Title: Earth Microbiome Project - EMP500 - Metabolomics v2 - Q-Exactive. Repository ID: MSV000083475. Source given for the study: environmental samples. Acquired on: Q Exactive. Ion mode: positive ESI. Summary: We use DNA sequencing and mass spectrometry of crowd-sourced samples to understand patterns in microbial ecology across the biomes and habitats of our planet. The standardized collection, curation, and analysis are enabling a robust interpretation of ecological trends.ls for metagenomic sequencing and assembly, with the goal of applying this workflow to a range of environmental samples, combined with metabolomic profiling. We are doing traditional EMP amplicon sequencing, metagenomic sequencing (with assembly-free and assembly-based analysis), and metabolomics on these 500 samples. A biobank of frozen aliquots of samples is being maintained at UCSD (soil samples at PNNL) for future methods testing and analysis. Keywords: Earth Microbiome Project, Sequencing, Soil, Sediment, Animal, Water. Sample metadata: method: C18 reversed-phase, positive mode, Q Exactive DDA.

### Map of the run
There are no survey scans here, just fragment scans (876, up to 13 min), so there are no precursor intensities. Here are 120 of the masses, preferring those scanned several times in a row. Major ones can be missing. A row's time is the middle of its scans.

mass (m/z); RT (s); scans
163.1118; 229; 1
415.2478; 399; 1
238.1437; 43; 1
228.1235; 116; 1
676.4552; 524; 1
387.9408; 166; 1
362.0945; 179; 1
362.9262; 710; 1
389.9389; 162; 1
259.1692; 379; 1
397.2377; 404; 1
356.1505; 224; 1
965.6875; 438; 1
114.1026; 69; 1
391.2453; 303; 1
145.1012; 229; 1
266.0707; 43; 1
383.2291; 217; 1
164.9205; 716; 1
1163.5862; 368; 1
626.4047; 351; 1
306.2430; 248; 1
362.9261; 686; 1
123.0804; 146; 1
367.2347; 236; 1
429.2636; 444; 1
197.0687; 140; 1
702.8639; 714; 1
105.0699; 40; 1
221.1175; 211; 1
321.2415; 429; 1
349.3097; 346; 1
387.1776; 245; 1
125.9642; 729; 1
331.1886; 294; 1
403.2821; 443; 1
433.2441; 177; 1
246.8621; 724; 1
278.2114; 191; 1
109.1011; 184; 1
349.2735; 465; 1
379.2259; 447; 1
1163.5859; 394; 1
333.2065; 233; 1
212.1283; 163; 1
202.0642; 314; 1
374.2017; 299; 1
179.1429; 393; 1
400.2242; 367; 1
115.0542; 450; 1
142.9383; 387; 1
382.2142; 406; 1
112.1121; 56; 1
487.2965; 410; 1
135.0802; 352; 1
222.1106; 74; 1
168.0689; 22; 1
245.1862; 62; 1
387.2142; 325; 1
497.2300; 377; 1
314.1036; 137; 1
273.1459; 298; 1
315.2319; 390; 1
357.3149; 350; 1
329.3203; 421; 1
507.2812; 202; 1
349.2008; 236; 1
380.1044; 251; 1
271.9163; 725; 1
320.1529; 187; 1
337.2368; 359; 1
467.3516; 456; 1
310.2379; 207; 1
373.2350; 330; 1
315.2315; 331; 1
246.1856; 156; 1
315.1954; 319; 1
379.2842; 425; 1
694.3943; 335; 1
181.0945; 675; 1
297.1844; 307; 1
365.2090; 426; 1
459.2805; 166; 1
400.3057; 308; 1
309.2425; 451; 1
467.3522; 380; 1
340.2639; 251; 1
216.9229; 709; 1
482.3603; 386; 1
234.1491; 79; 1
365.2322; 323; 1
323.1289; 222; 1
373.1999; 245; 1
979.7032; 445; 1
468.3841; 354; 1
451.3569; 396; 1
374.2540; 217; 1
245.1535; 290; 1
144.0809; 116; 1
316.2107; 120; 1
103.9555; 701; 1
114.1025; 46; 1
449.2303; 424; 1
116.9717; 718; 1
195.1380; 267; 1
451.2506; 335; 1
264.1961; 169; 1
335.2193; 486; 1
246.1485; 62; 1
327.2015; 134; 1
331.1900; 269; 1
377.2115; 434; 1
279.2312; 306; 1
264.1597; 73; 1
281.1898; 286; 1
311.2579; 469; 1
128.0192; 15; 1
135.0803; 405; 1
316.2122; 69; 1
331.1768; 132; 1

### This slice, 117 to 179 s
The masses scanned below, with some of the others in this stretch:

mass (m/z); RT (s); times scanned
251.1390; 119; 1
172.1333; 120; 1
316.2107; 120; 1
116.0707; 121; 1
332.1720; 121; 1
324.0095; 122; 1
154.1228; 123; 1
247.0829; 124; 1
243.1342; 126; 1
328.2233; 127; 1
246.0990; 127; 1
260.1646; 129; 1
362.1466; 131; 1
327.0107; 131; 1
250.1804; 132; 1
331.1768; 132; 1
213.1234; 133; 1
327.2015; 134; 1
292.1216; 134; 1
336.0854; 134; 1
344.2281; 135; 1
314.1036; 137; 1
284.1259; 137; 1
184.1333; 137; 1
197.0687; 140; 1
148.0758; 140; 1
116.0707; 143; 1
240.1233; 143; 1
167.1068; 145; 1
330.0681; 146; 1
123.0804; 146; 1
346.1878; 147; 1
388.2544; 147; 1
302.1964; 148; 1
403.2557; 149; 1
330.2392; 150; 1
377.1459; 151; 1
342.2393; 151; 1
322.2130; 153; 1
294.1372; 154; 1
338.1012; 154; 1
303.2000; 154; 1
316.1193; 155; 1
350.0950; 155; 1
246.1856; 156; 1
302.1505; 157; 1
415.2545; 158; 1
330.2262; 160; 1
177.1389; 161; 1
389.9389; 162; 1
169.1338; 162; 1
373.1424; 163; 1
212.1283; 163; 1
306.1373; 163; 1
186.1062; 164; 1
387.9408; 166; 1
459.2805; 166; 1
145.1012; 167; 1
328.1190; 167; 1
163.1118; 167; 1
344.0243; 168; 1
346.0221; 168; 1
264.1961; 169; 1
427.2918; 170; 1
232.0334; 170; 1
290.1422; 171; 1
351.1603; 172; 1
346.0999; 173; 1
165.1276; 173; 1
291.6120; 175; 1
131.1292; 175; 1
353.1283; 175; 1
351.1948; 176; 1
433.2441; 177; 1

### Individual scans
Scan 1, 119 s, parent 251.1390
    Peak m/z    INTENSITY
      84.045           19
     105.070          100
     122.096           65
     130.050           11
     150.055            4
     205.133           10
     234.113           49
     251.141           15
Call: Ion C13H19N2O3+, likely [M+H]+ of C13H18N2O3; structure open. (p = 0.99). Likely class: Carboxylic acids and derivatives.
Possible structures for C13H18N2O3 [M+H]+ (probability):
  2-amino-5-oxo-5-(2-phenylethylamino)pentanoic acid, NC(CCC(=O)NCCc1ccccc1)C(=O)O (in silico): 23%
  something else: 77%
Assigned peaks:
  84.045: C4H6NO+
  105.070: C8H9+
  122.096: C8H12N+
  130.050: C5H8NO3+
  150.055: C8H8NO2+
  205.133: C12H17N2O+ loss of CH2O2
  234.113: C13H16NO3+ loss of NH3
  251.141: C13H19N2O3+ precursor

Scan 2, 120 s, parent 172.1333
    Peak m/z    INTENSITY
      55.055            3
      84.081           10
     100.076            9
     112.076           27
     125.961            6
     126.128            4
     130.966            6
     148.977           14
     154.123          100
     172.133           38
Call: Ion C9H18NO2+, likely [M+H]+ of C9H17NO2; structure open. (p = 0.89).
Assigned peaks:
  84.081: C5H10N+ loss of C4H8O2
  100.076: C5H10NO+ loss of C4H8O
  112.076: C6H10NO+ loss of C3H8O
  126.128: C8H16N+ loss of CH2O2
  154.123: C9H16NO+ loss of H2O
  172.133: C9H18NO2+ precursor

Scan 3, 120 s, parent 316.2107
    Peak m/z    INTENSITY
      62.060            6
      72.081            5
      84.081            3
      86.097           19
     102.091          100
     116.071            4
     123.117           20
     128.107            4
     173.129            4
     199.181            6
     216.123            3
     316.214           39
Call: Ion C16H30NO5+, likely [M+H]+ of C16H29NO5; structure open. (p = 0.96). Likely class: Fatty Acyls.
Possible structures for C16H29NO5 [M+H]+ (probability):
  COC(=O)CCC(=O)OCCN1C(C)(C)CC(O)CC1(C)C: 10%
  CC1(C)CC(OC(=O)CCCC(=O)O)CC(C)(C)N1CCO (in silico): 4%
  COC(=O)CCC(=O)OC1CC(C)(C)N(CCO)C(C)(C)C1 (in silico): 4%
  something else: 82%
Assigned peaks:
  62.060: C2H8NO+
  72.081: C4H10N+
  86.097: C5H12N+
  102.091: C5H12NO+
  116.071: C5H10NO2+
  123.117: C9H15+
  316.214: C16H30NO5+ precursor

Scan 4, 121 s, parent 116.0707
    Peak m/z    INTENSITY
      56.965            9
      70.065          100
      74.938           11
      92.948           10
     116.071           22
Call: [M+H]+ of C5H9NO2; probably Proline, O=C(O)C1CCCN1 or a near isomer. (p = 0.79). Likely class: Carboxylic acids and derivatives.
Possible structures for C5H9NO2 [M+H]+ (probability):
  Proline, O=C(O)C1CCCN1: 45%
  something else: 55%
Assigned peaks:
  70.065: C4H8N+ loss of CH2O2
  116.071: C5H10NO2+ precursor

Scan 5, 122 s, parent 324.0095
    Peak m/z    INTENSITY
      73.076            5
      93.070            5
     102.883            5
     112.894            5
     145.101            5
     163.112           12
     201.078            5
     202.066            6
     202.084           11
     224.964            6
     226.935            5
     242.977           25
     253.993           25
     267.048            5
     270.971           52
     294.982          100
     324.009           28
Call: Ion C11H11BrN5O2+, likely [M+H]+ of C11H10BrN5O2; structure open. A better scan would help confirm this. (p = 0.89).
Possible structures for C11H10BrN5O2 [M+H]+ (probability):
  10Z-Hymenialdisine, NC1=NC(=O)C(=C2CCNC(=O)c3[nH]c(Br)cc32)N1: 29%
  Nc1nc(O)c(C2=CCNC(=O)c3[nH]cc(Br)c32)[nH]1: 16%
  something else: 55%
Assigned peaks:
  93.070: C7H9+
  242.977: C8H8BrN2O2+ loss of C3H3N3
  253.993: C9H9BrN3O+ loss of C2H2N2O
  294.982: C10H8BrN4O2+ loss of CH3N
  324.009: C11H11BrN5O2+ precursor

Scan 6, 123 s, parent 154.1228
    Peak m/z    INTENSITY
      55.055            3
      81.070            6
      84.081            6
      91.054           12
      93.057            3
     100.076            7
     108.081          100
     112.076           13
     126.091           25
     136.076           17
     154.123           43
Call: The ion is C9H16NO+. (p = 0.98).
Assigned peaks:
  81.070: C6H9+ loss of C3H7NO
  84.081: C5H10N+ loss of C4H6O
  91.054: C7H7+
  100.076: C5H10NO+ loss of C4H6
  108.081: C7H10N+ loss of C2H6O
  112.076: C6H10NO+ loss of C3H6
  126.091: C7H12NO+ loss of C2H4
  154.123: C9H16NO+ precursor

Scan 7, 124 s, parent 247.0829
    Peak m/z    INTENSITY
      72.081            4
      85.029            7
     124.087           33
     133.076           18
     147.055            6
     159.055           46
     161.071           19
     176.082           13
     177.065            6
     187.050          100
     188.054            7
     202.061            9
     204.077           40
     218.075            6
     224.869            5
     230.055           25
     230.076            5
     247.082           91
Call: Ion C11H11N4O3+, likely [M+H]+ of C11H10N4O3; structure open. (p = 0.96).
Possible structures for C11H10N4O3 [M+H]+ (probability):
  Cc1ccccc1NN=C1C(=O)NC(=O)N=C1O: 10%
  OC1=NC(=C2CCN=C(O)c3[nH]ccc32)C(O)=N1: 8%
  something else: 82%
Assigned peaks:
  85.029: C4H5O2+
  133.076: C8H9N2+
  147.055: C8H7N2O+
  159.055: C9H7N2O+ loss of C2H4N2O2
  161.071: C9H9N2O+ loss of C2H2N2O2
  176.082: C9H10N3O+ loss of C2HNO2
  187.050: C10H7N2O2+ loss of CH4N2O
  202.061: C10H8N3O2+ loss of CH3NO
  204.077: C10H10N3O2+ loss of HNCO
  230.055: C11H8N3O3+ loss of NH3
  247.082: C11H11N4O3+ precursor

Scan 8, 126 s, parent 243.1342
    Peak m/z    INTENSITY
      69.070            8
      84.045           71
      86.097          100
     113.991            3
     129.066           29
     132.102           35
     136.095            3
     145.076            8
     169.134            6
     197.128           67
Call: Ion C11H19N2O4+, likely [M+H]+ of C11H18N2O4; structure open. (p = 0.83). Likely class: Carboxylic acids and derivatives.
Possible structures for C11H18N2O4 [M+H]+ (probability):
  3-(5-butan-2-yl-3,6-dioxopiperazin-2-yl)propanoic acid, CCC(C)C1NC(=O)C(CCC(=O)O)NC1=O: 4%
  PyroglutamylIsoleucine, CCC(C)C(NC(=O)C1CCC(=O)N1)C(=O)O: 4%
  Pyroglutamylleucine, CC(C)CC(NC(=O)C1CCC(=O)N1)C(=O)O: 4%
  something else: 88%
Assigned peaks:
  69.070: C5H9+
  84.045: C4H6NO+
  86.097: C5H12N+
  129.066: C5H9N2O2+
  132.102: C6H14NO2+
  145.076: C9H9N2+
  169.134: C9H17N2O+ loss of C2H2O3
  197.128: C10H17N2O2+ loss of CH2O2

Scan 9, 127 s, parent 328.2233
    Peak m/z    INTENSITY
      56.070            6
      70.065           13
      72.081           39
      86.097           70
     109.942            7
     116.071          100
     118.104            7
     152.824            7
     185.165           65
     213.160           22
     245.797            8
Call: Ion C16H30N3O4+, likely [M+H]+ of C16H29N3O4; structure open. (p = 0.99). Likely class: Carboxylic acids and derivatives.
Possible structures for C16H29N3O4 [M+H]+ (probability):
  Ile-Val-Pro, CCC(C)C(N)C(=O)NC(C(=O)N1CCCC1C(=O)O)C(C)C: 10%
  Val-Ile-Pro, CCC(C)C(NC(=O)C(N)C(C)C)C(=O)N1CCCC1C(=O)O: 8%
  Leu-Val-Pro, CC(C)CC(N)C(=O)NC(C(=O)N1CCCC1C(=O)O)C(C)C: 6%
  Val-Leu-Pro, CC(C)CC(NC(=O)C(N)C(C)C)C(=O)N1CCCC1C(=O)O: 4%
  something else: 72%
Assigned peaks:
  70.065: C4H8N+
  72.081: C4H10N+
  86.097: C5H12N+
  116.071: C5H10NO2+
  185.165: C10H21N2O+
  213.160: C11H21N2O2+

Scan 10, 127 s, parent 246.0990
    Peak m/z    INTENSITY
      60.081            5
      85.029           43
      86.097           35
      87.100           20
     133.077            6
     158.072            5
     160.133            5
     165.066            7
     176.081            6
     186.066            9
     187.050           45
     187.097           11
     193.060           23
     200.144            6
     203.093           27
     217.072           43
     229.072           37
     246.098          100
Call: Ion C11H12N5O2+, likely [M+H]+ of C11H11N5O2; structure open. A better scan would help confirm this. (p = 0.78).
Possible structures for C11H11N5O2 [M+H]+ (probability):
  N=C1NC(=O)C(=C2CCNC(=O)c3[nH]ccc32)N1: 42%
  NC1=NC(=C2CNC(=O)c3[nH]ccc3C2)C(=O)N1: 4%
  something else: 54%
Assigned peaks:
  85.029: C4H5O2+
  133.077: C8H9N2+
  158.072: C9H8N3+ loss of C2H4N2O2
  165.066: C8H9N2O2+ loss of C3H3N3
  176.081: C9H10N3O+ loss of C2H2N2O
  186.066: C10H8N3O+ loss of CH4N2O
  187.050: C10H7N2O2+ loss of CH5N3
  203.093: C10H11N4O+ loss of HNCO
  217.072: C10H9N4O2+ loss of CH3N
  229.072: C11H9N4O2+ loss of NH3
  246.098: C11H12N5O2+ precursor

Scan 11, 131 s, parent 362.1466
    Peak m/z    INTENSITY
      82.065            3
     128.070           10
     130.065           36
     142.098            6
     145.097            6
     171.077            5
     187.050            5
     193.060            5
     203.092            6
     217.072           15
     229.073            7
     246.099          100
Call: Low-mass fragments fit 145.097 C6H13N2O2+, 130.065 C9H8N+, 128.070 C6H10NO2+. Ranked ion formulas (unconfirmed): C16H20N5O5+ 0.12. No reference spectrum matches.

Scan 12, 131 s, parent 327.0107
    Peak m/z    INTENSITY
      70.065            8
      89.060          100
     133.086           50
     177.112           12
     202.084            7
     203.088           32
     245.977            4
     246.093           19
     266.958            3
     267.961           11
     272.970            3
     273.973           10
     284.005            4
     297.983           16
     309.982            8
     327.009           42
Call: Low-mass fragments fit 89.060 C4H9O2+, 70.065 C4H8N+. No confident formula. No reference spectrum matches.

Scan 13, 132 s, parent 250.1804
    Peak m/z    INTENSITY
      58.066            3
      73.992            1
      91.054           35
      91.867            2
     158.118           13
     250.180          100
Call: Ion C15H24NO2+, likely [M]+ of C15H24NO2; structure open. (p = 0.91). Likely class: Benzene and substituted derivatives.
Possible structures for C15H24NO2 [M]+ (probability):
  C[N+](C)(CCCCCC(=O)O)Cc1ccccc1 (in silico): 23%
  something else: 77%
Assigned peaks:
  58.066: C3H8N+
  91.054: C7H7+
  158.118: C8H16NO2+ loss of C7H8
  250.180: C15H24NO2+ precursor

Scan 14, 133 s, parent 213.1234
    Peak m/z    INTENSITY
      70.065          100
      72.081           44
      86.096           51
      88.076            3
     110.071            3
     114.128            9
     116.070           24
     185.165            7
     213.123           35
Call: Ion C10H17N2O3+, likely [M+H]+ of C10H16N2O3; structure open. (p = 0.95). Likely class: Carboxylic acids and derivatives.
Possible structures for C10H16N2O3 [M+H]+ (probability):
  Pro-Pro, O=C(O)C1CCCN1C(=O)C1CCCN1: 32%
  something else: 68%
Assigned peaks:
  70.065: C4H8N+
  72.081: C4H10N+
  86.096: C5H12N+
  114.128: C7H16N+ loss of C3HNO3
  116.070: C5H10NO2+ loss of C5H7NO
  213.123: C10H17N2O3+ precursor

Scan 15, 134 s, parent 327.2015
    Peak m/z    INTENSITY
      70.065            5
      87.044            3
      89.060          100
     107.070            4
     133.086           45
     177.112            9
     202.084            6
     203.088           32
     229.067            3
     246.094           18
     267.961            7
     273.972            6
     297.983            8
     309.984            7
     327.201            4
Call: heptaethylene glycol, OCCOCCOCCOCCOCCOCCOCCO; C14H30O8, [M+H]+. No standard was run. (p = 0.92). Likely class: Organooxygen compounds. A better scan would help confirm this.
Possible structures for C14H30O8 [M+H]+ (probability):
  heptaethylene glycol, OCCOCCOCCOCCOCCOCCOCCO: 92%
  something else: 8%
Assigned peaks:
  89.060: C4H9O2+ (piece *CCOCCO)
  107.070: C4H11O3+ (piece *OCCOCCO)
  133.086: C6H13O3+ (piece *CCOCCOCCO)
  177.112: C8H17O4+ (piece *CCOCCOCCOCCO)
  327.201: C14H31O8+ precursor

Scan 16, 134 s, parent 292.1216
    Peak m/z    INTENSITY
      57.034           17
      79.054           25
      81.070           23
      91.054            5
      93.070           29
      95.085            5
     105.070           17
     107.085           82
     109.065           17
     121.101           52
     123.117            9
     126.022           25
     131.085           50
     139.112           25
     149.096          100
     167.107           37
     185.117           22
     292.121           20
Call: A weak lead: FA 10:2;O amide of taurine, C12H21NO5S, [M+H]+. (p = 0.52).
Assigned peaks:
  57.034: C3H5O+
  79.054: C6H7+
  81.070: C6H9+
  91.054: C7H7+
  93.070: C7H9+
  95.085: C7H11+
  105.070: C8H9+
  107.085: C8H11+
  109.065: C7H9O+
  121.101: C9H13+
  123.117: C9H15+
  126.022: C2H8NO3S+
  131.085: C10H11+
  139.112: C9H15O+
  149.096: C10H13O+
  167.107: C10H15O2+
  185.117: C10H17O3+
  292.121: C12H22NO5S+ precursor

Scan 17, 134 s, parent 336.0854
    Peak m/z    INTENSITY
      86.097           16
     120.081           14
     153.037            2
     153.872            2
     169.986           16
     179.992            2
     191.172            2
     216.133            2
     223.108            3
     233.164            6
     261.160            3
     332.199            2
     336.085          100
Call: Comes out with scan 16, and together they fit one molecule, C12H21NO5S, as [M+H]+ there and [M+2Na-H]+ here. From this scan alone: Best ion formula, uncertain: C15H15KN5O2+. This ion alone may not settle the call.

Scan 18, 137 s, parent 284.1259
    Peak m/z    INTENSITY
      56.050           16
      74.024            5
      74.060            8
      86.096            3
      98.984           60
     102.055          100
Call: Ion C10H23NO6P+, likely [M+H]+ of C10H22NO6P; structure open. (p = 0.76).
Possible structures for C10H22NO6P [M+H]+ (probability):
  CCCCCCOP(=O)(O)OCCC(N)C(=O)O (in silico): 15%
  something else: 85%
Assigned peaks:
  56.050: C3H6N+
  74.024: C2H4NO2+
  74.060: C3H8NO+
  98.984: H4O4P+
  102.055: C4H8NO2+

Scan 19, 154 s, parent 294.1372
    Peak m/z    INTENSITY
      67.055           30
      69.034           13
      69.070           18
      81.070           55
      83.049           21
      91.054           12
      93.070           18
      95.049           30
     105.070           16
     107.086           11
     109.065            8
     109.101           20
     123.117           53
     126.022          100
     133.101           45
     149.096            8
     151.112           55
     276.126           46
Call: A weak lead: FA 10:1;O amide of taurine, C12H23NO5S, [M+H]+. (p = 0.53).
Assigned peaks:
  67.055: C5H7+
  69.034: C4H5O+
  69.070: C5H9+
  81.070: C6H9+
  83.049: C5H7O+
  91.054: C7H7+
  93.070: C7H9+
  95.049: C6H7O+
  105.070: C8H9+
  107.086: C8H11+
  109.065: C7H9O+
  109.101: C8H13+
  123.117: C9H15+
  126.022: C2H8NO3S+
  133.101: C10H13+
  149.096: C10H13O+
  151.112: C10H15O+
  276.126: C12H22NO4S+ loss of H2O

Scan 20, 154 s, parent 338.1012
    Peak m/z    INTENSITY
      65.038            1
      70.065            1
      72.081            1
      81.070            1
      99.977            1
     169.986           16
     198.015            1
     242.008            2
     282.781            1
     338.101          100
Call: Appears at about the same time as scan 19, and together they fit one molecule, C12H23NO5S, as [M+H]+ there and [M+2Na-H]+ here. Going by this scan only: Low-mass fragments fit 81.070 C6H9+, 72.081 C4H10N+, 70.065 C4H8N+. No confident formula. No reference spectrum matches.

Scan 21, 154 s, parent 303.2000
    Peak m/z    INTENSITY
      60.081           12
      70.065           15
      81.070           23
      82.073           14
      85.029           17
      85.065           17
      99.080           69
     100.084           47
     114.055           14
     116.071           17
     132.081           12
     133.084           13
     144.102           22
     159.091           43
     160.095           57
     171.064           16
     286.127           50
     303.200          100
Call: Low-mass fragments fit 99.080 C6H11O+, 85.065 C5H9O+, 85.029 C4H5O2+, 81.070 C6H9+, 70.065 C4H8N+, 60.081 C3H10N+. No confident formula. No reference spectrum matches.

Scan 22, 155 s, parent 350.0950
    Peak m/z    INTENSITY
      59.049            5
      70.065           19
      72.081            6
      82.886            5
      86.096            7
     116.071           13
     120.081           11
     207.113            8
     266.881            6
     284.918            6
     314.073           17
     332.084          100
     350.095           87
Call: Losses from the precursor: H2O to 332.084, 2 H2O to 314.073. Ranked ion formulas (unconfirmed): C20H17NO3P+ 0.55; C21H17ClNO2+ 0.29. If C20H17NO3P+: assigned ions: 120.081 C8H10N+, 70.065 C4H8N+. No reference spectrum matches.

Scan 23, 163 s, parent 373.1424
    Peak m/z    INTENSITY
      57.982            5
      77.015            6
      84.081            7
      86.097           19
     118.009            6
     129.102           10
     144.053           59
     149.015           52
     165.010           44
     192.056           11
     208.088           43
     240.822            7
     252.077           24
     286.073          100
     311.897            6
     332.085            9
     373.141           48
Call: Low-mass fragments fit 129.102 C6H13N2O+, 86.097 C5H12N+, 84.081 C5H10N+. Ranked ion formulas (unconfirmed): C18H22N4O3P+ 0.16; C16H25N2O6S+ 0.14. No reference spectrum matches.

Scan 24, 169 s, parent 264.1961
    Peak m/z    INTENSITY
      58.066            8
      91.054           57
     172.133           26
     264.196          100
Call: Ion C16H26NO2+, likely [M]+ of C16H26NO2; structure open. (p = 0.91). Likely class: Benzene and substituted derivatives.
Possible structures for C16H26NO2 [M]+ (probability):
  C[N+](C)(CCCCCCC(=O)O)Cc1ccccc1 (in silico): 18%
  something else: 82%
Assigned peaks:
  58.066: C3H8N+
  91.054: C7H7+
  172.133: C9H18NO2+ loss of C7H8
  264.196: C16H26NO2+ precursor

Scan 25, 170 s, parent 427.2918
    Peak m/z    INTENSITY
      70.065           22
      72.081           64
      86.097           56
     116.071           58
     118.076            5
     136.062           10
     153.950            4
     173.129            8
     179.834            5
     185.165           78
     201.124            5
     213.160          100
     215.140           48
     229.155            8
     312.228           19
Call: Ion C21H39N4O5+, likely [M+H]+ of C21H38N4O5; structure open. (p = 0.97).
Possible structures for C21H38N4O5 [M+H]+ (probability):
  CC(C)CC(N)C(=O)NC(C(=O)NC(C(=O)N1CCCC1C(=O)O)C(C)C)C(C)C (in silico): 5%
  CCC(C)C(N)C(=O)NC(C(=O)NC(C(=O)N1CCCC1C(=O)O)C(C)C)C(C)C (in silico): 5%
  something else: 90%
Assigned peaks:
  70.065: C4H8N+
  72.081: C4H10N+
  86.097: C5H12N+
  116.071: C5H10NO2+
  173.129: C8H17N2O2+
  185.165: C10H21N2O+
  201.124: C9H17N2O3+
  213.160: C11H21N2O2+
  215.140: C10H19N2O3+
  229.155: C11H21N2O3+
  312.228: C16H30N3O3+

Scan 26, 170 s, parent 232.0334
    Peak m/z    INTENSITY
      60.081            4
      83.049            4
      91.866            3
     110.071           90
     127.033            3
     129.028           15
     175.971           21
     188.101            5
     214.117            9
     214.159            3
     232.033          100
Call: Losses from the precursor: C4H8 to 175.971. No confident formula. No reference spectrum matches.

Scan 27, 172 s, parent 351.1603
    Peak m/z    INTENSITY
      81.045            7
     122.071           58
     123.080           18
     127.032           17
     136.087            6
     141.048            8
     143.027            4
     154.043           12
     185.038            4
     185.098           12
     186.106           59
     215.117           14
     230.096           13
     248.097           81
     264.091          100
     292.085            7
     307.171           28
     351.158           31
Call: Losses from the precursor: CO2 to 307.171. Low-mass fragments fit 136.087 C7H10N3+, 122.071 C6H8N3+, 81.045 C4H5N2+. No confident formula. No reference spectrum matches.

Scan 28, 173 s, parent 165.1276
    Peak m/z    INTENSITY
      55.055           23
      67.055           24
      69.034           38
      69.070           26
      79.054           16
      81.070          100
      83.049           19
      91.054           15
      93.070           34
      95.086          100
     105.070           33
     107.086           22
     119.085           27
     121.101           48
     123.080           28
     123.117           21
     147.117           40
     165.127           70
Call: The ion is C11H17O+. (p = 1.00).
Assigned peaks:
  55.055: C4H7+
  67.055: C5H7+ loss of C6H10O
  69.034: C4H5O+ loss of C7H12
  69.070: C5H9+ loss of C6H8O
  79.054: C6H7+ loss of C5H10O
  81.070: C6H9+ loss of C5H8O
  83.049: C5H7O+ loss of C6H10
  91.054: C7H7+ loss of C4H10O
  93.070: C7H9+ loss of C4H8O
  95.086: C7H11+ loss of C4H6O
  105.070: C8H9+ loss of C3H8O
  107.086: C8H11+ loss of C3H6O
  119.085: C9H11+ loss of C2H6O
  121.101: C9H13+ loss of C2H4O
  123.080: C8H11O+ loss of C3H6
  123.117: C9H15+ loss of C2H2O
  147.117: C11H15+ loss of H2O
  165.127: C11H17O+ precursor

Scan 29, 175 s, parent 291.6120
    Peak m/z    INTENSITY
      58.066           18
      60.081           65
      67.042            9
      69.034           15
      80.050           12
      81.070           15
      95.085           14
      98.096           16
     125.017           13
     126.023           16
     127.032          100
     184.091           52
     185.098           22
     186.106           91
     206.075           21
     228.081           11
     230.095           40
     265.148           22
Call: Low-mass fragments fit 81.070 C6H9+, 80.050 C5H6N+, 69.034 C4H5O+, 60.081 C3H10N+, 58.066 C3H8N+. No confident formula. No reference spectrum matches.

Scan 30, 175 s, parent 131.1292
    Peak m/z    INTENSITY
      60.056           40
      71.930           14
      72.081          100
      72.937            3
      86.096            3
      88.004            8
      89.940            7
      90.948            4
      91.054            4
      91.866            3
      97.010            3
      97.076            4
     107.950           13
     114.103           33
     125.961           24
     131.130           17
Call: Tentatively Agmatine, N=C(N)NCCCCN (C5H14N4, [M+H]+). The call may need more than this one scan. (p = 0.66).
Possible structures for C5H14N4 [M+H]+ (probability):
  Agmatine, N=C(N)NCCCCN: 66%
  something else: 34%
Assigned peaks:
  72.081: C4H10N+ loss of CH5N3
  114.103: C5H12N3+ loss of NH3
  131.130: C5H15N4+ precursor

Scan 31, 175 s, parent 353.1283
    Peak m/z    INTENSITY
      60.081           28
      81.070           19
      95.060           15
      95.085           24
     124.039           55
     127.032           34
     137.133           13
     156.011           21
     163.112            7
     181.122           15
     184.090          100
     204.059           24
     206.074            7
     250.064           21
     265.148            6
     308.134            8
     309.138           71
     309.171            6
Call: Losses from the precursor: CO2 to 309.138. Low-mass fragments fit 163.112 C11H15O+, 137.133 C10H17+, 124.039 C6H6NO2+, 95.085 C7H11+, 95.060 C5H7N2+, 81.070 C6H9+, 60.081 C3H10N+. Ranked ion formulas (unconfirmed): C15H21N4O4S+ 0.13. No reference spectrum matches.

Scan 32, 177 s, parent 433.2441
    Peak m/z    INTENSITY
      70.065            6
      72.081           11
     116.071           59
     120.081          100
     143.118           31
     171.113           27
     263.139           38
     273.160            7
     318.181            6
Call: Ion C22H33N4O5+, likely [M+H]+ of C22H32N4O5; structure open. (p = 0.98). Likely class: Polypeptides.
Possible structures for C22H32N4O5 [M+H]+ (probability):
  CC(N)C(=O)NC(C(=O)NC(Cc1ccccc1)C(=O)N1CCCC1C(=O)O)C(C)C (in silico): 14%
  something else: 86%
Assigned peaks:
  70.065: C4H8N+
  72.081: C4H10N+
  116.071: C5H10NO2+
  120.081: C8H10N+
  143.118: C7H15N2O+
  171.113: C8H15N2O2+
  263.139: C14H19N2O3+
  273.160: C16H21N2O2+
  318.181: C17H24N3O3+

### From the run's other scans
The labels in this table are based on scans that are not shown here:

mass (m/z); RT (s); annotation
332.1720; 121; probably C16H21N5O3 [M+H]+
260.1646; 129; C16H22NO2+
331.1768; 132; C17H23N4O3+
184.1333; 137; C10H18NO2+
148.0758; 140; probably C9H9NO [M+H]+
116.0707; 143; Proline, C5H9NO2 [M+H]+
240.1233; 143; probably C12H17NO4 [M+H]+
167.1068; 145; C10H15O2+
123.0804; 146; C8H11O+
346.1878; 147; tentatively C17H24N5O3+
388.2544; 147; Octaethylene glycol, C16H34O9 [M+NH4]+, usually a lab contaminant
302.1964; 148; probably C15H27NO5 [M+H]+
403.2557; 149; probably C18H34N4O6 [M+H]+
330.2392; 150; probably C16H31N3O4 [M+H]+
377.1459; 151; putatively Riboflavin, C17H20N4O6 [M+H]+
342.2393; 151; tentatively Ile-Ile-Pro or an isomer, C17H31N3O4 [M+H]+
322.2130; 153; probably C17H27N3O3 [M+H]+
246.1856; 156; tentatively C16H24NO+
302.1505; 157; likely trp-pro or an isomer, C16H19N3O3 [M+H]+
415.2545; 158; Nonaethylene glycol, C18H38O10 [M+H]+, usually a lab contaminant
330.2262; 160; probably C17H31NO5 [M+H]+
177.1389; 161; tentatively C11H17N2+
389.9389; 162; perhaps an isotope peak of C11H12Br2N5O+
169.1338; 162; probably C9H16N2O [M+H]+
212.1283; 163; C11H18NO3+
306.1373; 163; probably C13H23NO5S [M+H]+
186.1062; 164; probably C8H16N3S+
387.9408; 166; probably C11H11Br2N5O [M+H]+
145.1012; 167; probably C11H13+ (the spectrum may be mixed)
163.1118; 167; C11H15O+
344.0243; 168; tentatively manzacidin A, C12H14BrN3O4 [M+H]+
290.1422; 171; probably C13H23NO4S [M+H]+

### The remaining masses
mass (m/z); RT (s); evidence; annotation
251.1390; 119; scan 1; probably C13H18N2O3 [M+H]+
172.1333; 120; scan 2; probably C9H17NO2 [M+H]+
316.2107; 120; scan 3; probably C16H29NO5 [M+H]+
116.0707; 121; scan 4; likely Proline or an isomer, C5H9NO2 [M+H]+
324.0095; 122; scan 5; probably C11H10BrN5O2 [M+H]+
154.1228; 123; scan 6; C9H16NO+
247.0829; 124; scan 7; probably C11H10N4O3 [M+H]+
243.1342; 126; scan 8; probably C11H18N2O4 [M+H]+
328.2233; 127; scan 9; probably C16H29N3O4 [M+H]+
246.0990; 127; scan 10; probably C11H11N5O2 [M+H]+
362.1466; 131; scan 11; unlabelled
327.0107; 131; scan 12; unlabelled
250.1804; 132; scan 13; probably C15H24NO2 [M]+
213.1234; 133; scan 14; probably C10H16N2O3 [M+H]+
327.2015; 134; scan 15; likely heptaethylene glycol, C14H30O8 [M+H]+, usually a lab contaminant
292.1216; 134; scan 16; tentatively FA 10:2;O amide of taurine, C12H21NO5S [M+H]+
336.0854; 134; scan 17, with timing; tentatively C15H15KN5O2+, though it may just be [M+2Na-H]+ of the molecule that gives 292.1216 (tentatively FA 10:2;O amide of taurine)
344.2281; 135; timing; probably [M+NH4]+ of the molecule that gives 327.2015 (likely heptaethylene glycol), usually a lab contaminant
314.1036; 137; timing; probably [M+Na]+ of the molecule that gives 292.1216 (tentatively FA 10:2;O amide of taurine)
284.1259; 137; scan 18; probably C10H22NO6P [M+H]+
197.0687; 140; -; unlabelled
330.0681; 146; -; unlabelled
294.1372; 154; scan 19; tentatively FA 10:1;O amide of taurine, C12H23NO5S [M+H]+
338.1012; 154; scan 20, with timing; probably [M+2Na-H]+ of the molecule that gives 294.1372 (tentatively FA 10:1;O amide of taurine)
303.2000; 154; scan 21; unlabelled
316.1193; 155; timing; probably [M+Na]+ of the molecule that gives 294.1372 (tentatively FA 10:1;O amide of taurine)
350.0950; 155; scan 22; unlabelled
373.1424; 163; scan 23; unlabelled
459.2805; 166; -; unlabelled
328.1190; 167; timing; probably [M+Na]+ of the molecule that gives 306.1373 (C13H23NO5S)
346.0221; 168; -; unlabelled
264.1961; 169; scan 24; probably C16H26NO2 [M]+
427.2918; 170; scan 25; probably C21H38N4O5 [M+H]+
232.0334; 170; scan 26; unlabelled
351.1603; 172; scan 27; unlabelled
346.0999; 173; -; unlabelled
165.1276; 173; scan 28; C11H17O+
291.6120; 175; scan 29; unlabelled
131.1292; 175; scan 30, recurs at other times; tentatively Agmatine, C5H14N4 [M+H]+ (perhaps background, or a peak's tail)
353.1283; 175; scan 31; unlabelled
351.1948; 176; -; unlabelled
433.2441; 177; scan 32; probably C22H32N4O5 [M+H]+

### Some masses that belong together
- At 134 s, 2 masses probably come from one molecule, likely heptaethylene glycol (C14H30O8), usually a lab contaminant: 327.2015 [M+H]+ and 344.2281 [M+NH4]+.
- At 134 s, 2 masses probably come from one molecule, tentatively FA 10:2;O amide of taurine (C12H21NO5S): 292.1216 [M+H]+ and 314.1036 [M+Na]+.
- At 154 s, 3 masses probably come from one molecule, tentatively FA 10:1;O amide of taurine (C12H23NO5S): 294.1372 [M+H]+, 316.1193 [M+Na]+ and 338.1012 [M+2Na-H]+.
- At 163 s, 2 masses probably come from one molecule, C13H23NO5S: 306.1373 [M+H]+ and 328.1190 [M+Na]+.